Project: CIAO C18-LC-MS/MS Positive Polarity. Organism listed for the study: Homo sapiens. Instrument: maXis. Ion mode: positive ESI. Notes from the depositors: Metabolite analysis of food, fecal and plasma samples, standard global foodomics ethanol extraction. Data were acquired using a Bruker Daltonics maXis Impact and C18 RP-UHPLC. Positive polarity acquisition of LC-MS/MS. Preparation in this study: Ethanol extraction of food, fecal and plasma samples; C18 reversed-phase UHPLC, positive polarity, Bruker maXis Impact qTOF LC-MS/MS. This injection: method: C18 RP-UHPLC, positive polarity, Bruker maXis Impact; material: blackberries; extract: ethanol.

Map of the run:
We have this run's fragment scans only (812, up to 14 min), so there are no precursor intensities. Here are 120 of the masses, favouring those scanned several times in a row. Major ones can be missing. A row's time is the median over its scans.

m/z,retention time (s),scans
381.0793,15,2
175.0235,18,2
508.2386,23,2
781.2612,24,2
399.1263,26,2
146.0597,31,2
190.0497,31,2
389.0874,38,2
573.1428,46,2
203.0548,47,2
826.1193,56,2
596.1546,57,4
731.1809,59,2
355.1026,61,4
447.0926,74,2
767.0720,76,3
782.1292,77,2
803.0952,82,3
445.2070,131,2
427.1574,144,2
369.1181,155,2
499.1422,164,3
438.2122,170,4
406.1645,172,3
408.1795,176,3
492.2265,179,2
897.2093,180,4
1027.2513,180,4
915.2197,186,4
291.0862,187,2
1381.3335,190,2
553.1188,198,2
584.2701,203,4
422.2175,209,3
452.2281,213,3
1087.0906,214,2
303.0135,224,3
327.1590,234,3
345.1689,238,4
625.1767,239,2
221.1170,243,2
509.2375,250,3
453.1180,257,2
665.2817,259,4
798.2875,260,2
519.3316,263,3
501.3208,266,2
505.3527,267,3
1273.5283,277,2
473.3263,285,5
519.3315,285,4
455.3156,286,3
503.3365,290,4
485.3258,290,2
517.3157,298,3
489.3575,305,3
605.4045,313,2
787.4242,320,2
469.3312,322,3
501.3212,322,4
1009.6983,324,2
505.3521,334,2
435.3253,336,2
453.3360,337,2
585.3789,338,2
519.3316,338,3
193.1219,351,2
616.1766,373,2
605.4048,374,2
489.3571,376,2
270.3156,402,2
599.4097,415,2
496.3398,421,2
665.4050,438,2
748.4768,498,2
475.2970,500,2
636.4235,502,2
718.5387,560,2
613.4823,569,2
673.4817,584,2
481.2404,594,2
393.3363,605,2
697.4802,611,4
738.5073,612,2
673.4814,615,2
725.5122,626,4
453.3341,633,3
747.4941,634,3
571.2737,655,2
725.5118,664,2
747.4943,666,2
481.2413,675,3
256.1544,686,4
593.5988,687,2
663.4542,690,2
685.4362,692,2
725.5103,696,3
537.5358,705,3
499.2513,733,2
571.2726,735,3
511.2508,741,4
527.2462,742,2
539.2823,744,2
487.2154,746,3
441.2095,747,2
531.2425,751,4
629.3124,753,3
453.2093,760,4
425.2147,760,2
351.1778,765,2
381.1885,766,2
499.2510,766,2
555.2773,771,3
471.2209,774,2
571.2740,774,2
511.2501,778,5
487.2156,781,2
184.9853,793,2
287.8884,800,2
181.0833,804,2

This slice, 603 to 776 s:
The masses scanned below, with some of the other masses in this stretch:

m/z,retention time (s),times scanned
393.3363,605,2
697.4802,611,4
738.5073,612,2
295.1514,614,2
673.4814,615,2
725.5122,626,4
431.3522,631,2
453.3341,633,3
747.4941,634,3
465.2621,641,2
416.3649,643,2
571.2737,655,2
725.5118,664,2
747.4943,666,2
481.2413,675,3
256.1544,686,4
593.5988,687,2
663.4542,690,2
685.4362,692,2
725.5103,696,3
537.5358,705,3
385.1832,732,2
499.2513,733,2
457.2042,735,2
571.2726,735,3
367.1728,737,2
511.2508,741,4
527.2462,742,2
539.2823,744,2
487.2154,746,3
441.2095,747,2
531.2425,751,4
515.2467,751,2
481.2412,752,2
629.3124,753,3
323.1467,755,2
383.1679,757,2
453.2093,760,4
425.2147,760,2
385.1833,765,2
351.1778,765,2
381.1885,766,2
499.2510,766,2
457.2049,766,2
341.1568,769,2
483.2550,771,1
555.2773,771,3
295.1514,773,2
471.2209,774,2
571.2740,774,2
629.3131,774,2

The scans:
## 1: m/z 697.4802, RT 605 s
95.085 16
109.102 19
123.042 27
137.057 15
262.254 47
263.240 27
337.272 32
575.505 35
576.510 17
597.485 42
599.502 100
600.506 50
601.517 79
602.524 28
Neutral losses: H3PO4 to 599.502. Ion C39H70O8P+, likely [M+H]+ of C39H69O8P; structure open. (p = 0.91) Likely class: Glycerophospholipids.

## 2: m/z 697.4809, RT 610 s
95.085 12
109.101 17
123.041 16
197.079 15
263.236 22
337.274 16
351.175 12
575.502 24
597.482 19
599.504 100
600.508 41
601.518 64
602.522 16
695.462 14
Neutral losses: H3PO4 to 599.504. Ion C39H70O8P+, likely [M+H]+ of C39H69O8P; structure open. (p = 0.97) Likely class: Glycerophospholipids.

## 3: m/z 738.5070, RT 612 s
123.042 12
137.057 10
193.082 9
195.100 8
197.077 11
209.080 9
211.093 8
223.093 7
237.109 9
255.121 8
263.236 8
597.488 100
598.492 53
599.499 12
PE 36:5, C41H72NO8P, [M+H]+; phosphatidylethanolamine by its class-specific fragments.

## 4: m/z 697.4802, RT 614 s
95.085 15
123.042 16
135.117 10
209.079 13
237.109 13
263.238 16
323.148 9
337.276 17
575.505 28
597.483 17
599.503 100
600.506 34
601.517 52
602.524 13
Neutral losses: H3PO4 to 599.503. Ion C39H70O8P+, likely [M+H]+ of C39H69O8P; structure open. (p = 0.97) Likely class: Glycerophospholipids.

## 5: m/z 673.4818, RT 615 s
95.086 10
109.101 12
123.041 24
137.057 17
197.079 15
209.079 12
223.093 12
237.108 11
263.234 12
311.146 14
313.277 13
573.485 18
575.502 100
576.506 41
Neutral losses: H3PO4 to 575.502. By mass alone: 109.101 C8H13+, 95.086 C7H11+. Formula: undetermined. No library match.

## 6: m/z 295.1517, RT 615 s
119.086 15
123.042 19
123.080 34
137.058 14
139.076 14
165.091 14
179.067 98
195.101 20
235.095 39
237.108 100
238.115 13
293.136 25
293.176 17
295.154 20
Ion formula probably C14H24NaO5+. May be an in-source fragment. (p = 0.57)

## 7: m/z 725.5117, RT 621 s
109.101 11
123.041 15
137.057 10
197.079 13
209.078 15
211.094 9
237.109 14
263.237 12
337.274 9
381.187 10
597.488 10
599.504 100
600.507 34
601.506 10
Ion C41H74O8P+, likely [M+H]+ of C41H73O8P; structure open. This scan alone may not settle the call. (p = 0.91)

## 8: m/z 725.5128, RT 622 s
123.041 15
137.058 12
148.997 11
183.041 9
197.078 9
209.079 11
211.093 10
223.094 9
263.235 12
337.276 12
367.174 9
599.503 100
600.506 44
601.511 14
Ion C41H74O8P+, likely [M+H]+ of C41H73O8P; structure open. (p = 0.85) Likely class: Glycerophospholipids.

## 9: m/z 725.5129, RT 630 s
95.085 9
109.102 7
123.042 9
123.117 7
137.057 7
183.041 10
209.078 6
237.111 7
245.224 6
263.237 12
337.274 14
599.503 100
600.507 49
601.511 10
Ion C41H74O8P+, likely [M+H]+ of C41H73O8P; structure open. (p = 0.95)

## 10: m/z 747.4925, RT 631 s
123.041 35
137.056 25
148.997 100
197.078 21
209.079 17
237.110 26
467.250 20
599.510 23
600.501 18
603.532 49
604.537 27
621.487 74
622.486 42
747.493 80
Ion C41H73NaO8P+, likely [M+Na]+ of C41H73O8P; structure open. (p = 0.87)

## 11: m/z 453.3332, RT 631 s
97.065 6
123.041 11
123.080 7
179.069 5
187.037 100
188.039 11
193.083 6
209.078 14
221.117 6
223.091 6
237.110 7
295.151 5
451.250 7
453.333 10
Ion formula probably C28H46NaO3+. This ion alone may not settle the call. (p = 0.70)

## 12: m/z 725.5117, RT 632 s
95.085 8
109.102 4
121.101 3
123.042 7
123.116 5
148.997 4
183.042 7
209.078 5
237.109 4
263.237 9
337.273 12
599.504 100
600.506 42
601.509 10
Ion C41H74O8P+, likely [M+H]+ of C41H73O8P; structure open. (p = 0.95)

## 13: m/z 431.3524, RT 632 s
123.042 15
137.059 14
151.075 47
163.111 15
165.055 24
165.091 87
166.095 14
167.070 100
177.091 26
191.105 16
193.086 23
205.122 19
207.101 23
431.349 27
Ion formula probably C28H47O3+. (p = 0.72).
Candidates for C28H46O3 [M+H]+, with the chance of each:
- CC1=C(C)C2=C(CCC(C)(CCCC(C)CCCC(C)CCCC(C)C)O2)C(=O)C1=O 11%
- CC(=CCC1=C(O)C(C)=C(C)C(=O)C1=O)CCCC(C)CCCC(C)CCCC(C)C 6%
- Cc1c(O)cc2c(c1C)OC(C)(CCCC(C)CCCC(C)CCCC(C)C)CC2=O 5%
- Cc1c(O)cc2c(c1C=O)OC(C)(CCCC(C)CCCC(C)CCCC(C)C)CC2 3%
- other 75%

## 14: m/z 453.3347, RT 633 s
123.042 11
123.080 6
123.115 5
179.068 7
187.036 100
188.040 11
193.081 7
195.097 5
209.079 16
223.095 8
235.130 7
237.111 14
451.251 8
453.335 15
Ion formula probably C28H46NaO3+. (p = 0.59).
Candidates for C28H46O3 [M+Na]+, with the chance of each:
- Cc1cc(O)c(C=O)c2c1OC(C)(CCCC(C)CCCC(C)CCCC(C)C)CC2 11%
- CC(=CCC1=C(O)C(C)=C(C)C(=O)C1=O)CCCC(C)CCCC(C)CCCC(C)C 6%
- Cc1c(O)cc2c(c1C)OC(C)(CCCC(C)CCCC(C)CCCC(C)C)CC2=O 5%
- CC(=O)c1c(O)ccc2c1OC(C)(CCCC(C)CCCC(C)CCCC(C)C)CC2 5%
- Cc1c(O)cc2c(c1C=O)OC(C)(CCCC(C)CCCC(C)CCCC(C)C)CC2 5%
- other 68%

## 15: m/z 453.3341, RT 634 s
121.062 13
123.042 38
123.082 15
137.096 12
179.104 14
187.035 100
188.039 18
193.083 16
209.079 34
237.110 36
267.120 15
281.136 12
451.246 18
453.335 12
Ion formula probably C28H46NaO3+. (p = 0.59).
Candidates for C28H46O3 [M+Na]+, with the chance of each:
- Cc1cc(O)c(C=O)c2c1OC(C)(CCCC(C)CCCC(C)CCCC(C)C)CC2 11%
- CC(=CCC1=C(O)C(C)=C(C)C(=O)C1=O)CCCC(C)CCCC(C)CCCC(C)C 6%
- Cc1c(O)cc2c(c1C)OC(C)(CCCC(C)CCCC(C)CCCC(C)C)CC2=O 5%
- CC(=O)c1c(O)ccc2c1OC(C)(CCCC(C)CCCC(C)CCCC(C)C)CC2 5%
- Cc1c(O)cc2c(c1C=O)OC(C)(CCCC(C)CCCC(C)CCCC(C)C)CC2 5%
- other 68%

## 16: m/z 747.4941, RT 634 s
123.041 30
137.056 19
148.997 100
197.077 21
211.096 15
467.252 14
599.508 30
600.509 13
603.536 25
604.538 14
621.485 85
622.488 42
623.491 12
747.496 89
Ion C41H73NaO8P+, likely [M+Na]+ of C41H73O8P; structure open. (p = 0.86).
Candidates for C41H73O8P [M+Na]+, with the chance of each:
- CCCCCC=CCC=CCCCCCCCC(=O)OCC(COP(=O)(O)OCC)OC(=O)CCCCCCCC=CCC=CCCCCC 15%
- CCC=CCC=CCC=CCCCCCCCCCC(=O)OC(COC(=O)CCCCCCCC=CCCCCCC)COP(=O)(O)OCC 11%
- other 74%

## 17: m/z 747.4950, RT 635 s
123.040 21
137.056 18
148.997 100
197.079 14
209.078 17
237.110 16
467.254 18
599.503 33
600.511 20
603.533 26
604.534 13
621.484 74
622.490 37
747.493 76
Ion C41H73NaO8P+, likely [M+Na]+ of C41H73O8P; structure open. (p = 0.87).
Candidates for C41H73O8P [M+Na]+, with the chance of each:
- CCCCCC=CCC=CCCCCCCCC(=O)OCC(COP(=O)(O)OCC)OC(=O)CCCCCCCC=CCC=CCCCCC 15%
- CCC=CCC=CCC=CCCCCCCCCCC(=O)OC(COC(=O)CCCCCCCC=CCCCCCC)COP(=O)(O)OCC 11%
- other 74%

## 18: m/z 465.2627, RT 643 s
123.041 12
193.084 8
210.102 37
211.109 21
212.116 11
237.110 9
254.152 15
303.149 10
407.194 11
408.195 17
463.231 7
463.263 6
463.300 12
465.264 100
Formula: undetermined. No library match.

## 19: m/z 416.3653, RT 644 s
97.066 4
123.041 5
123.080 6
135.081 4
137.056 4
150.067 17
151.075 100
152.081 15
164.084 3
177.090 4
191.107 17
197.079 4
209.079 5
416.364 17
Tentative formulas, best first: C24H51NO2P+ 0.12. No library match.

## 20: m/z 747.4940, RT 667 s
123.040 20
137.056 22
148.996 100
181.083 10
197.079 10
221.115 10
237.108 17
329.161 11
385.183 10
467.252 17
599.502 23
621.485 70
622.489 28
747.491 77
[M+Na]+ of C41H73O8P; probably CCCCCC=CCC=CCCCCCCCC(=O)OCC(COP(=O)(O)OCC)OC(=O)CCCCCCCC=CCC=CCCCCC or a near isomer. (p = 0.86). Likely class: Glycerophospholipids.
Candidates for C41H73O8P [M+Na]+, with the chance of each:
- CCCCCC=CCC=CCCCCCCCC(=O)OCC(COP(=O)(O)OCC)OC(=O)CCCCCCCC=CCC=CCCCCC 16%
- CCCC=CCC=CCCCCCCCC(=O)OCC(COP(=O)(O)OCC)OC(=O)CCCCCCCCCC=CCC=CCCCCC 7%
- CCCCC=CCC=CCCCCCCCC(=O)OCC(COP(=O)(O)OCC)OC(=O)CCCCCCCC=CCC=CCCCCCC 3%
- other 74%

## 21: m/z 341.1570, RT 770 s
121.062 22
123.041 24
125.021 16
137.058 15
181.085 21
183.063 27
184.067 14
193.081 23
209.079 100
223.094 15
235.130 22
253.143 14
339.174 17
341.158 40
Ion formula probably C15H26NaO7+. This ion alone may not settle the call. (p = 0.87)

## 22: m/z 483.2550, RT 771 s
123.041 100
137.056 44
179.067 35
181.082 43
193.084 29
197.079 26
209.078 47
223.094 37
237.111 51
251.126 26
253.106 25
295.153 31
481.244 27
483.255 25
Ion formula probably C23H40NaO9+. This scan alone may not settle the call. (p = 0.72)

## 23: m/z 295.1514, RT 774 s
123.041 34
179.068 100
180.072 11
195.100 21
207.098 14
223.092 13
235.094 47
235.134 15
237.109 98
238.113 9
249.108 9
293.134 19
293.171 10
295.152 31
Ion formula probably C14H24NaO5+. (p = 0.80).
Candidates for C14H24O5 [M+Na]+, with the chance of each:
- 1,2-bis[(4S)-2,2-dimethyl-1,3-dioxolan-4-yl]but-3-en-2-ol, C=CC(O)(CC1COC(C)(C)O1)C1COC(C)(C)O1 16%
- other 84%

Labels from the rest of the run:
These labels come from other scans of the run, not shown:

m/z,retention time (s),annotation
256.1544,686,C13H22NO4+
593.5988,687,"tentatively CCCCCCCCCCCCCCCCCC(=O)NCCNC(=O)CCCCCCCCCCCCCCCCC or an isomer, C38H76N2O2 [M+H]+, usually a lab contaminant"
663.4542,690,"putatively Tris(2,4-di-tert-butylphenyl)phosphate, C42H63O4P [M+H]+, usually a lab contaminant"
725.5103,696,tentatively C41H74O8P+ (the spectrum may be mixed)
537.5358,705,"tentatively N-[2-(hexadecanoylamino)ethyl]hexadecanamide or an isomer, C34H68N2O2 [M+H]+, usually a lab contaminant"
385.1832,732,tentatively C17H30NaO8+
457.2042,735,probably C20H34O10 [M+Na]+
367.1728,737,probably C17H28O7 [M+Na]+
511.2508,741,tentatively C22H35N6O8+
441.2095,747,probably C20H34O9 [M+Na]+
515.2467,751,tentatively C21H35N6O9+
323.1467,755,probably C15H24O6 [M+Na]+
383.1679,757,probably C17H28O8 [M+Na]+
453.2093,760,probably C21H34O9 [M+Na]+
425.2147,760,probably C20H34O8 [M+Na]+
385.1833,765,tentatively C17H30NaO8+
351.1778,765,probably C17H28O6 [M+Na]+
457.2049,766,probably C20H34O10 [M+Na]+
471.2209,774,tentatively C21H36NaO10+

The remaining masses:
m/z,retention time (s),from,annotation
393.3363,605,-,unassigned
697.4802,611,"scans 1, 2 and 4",probably C39H69O8P [M+H]+
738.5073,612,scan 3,"PE 36:5, C41H72NO8P [M+H]+"
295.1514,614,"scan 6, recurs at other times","tentatively C14H24NaO5+ (perhaps background, or a peak's tail)"
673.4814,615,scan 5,unassigned
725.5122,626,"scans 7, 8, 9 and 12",probably C41H73O8P [M+H]+
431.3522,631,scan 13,tentatively C28H47O3+
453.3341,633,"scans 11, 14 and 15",tentatively C28H46NaO3+
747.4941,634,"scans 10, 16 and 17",probably C41H73O8P [M+Na]+
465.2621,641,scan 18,unassigned
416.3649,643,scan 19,unassigned
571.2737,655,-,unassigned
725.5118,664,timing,probably [M+H]+ of the molecule that gives 747.4943 (C41H73O8P)
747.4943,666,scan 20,"likely CCCCCC=CCC=CCCCCCCCC(=O)OCC(COP(=O)(O)OCC)OC(=O)CCCCCCCC=CCC=CCCCCC or an isomer, C41H73O8P [M+Na]+"
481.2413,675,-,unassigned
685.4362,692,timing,"probably [M+Na]+ of the molecule that gives 663.4542 (putatively Tris(2,4-di-tert-butylphenyl)phosphate), usually a lab contaminant"
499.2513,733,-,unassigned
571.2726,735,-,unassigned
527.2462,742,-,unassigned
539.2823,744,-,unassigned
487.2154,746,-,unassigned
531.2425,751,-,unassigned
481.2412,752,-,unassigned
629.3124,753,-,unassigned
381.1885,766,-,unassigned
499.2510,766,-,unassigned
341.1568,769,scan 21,tentatively C15H26NaO7+
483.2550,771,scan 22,tentatively C23H40NaO9+
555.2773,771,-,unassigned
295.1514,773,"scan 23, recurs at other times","tentatively C14H24NaO5+ (perhaps background, or a peak's tail)"
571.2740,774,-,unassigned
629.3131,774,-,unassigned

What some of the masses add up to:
- At 666 s, 2 masses probably come from one molecule, likely CCCCCC=CCC=CCCCCCCCC(=O)OCC(COP(=O)(O)OCC)OC(=O)CCCCCCCC=CCC=CCCCCC or an isomer (C41H73O8P): 747.4943 [M+Na]+ and 725.5118 [M+H]+.
- At 690 s, 2 masses probably come from one molecule, putatively Tris(2,4-di-tert-butylphenyl)phosphate (C42H63O4P), usually a lab contaminant: 663.4542 [M+H]+ and 685.4362 [M+Na]+.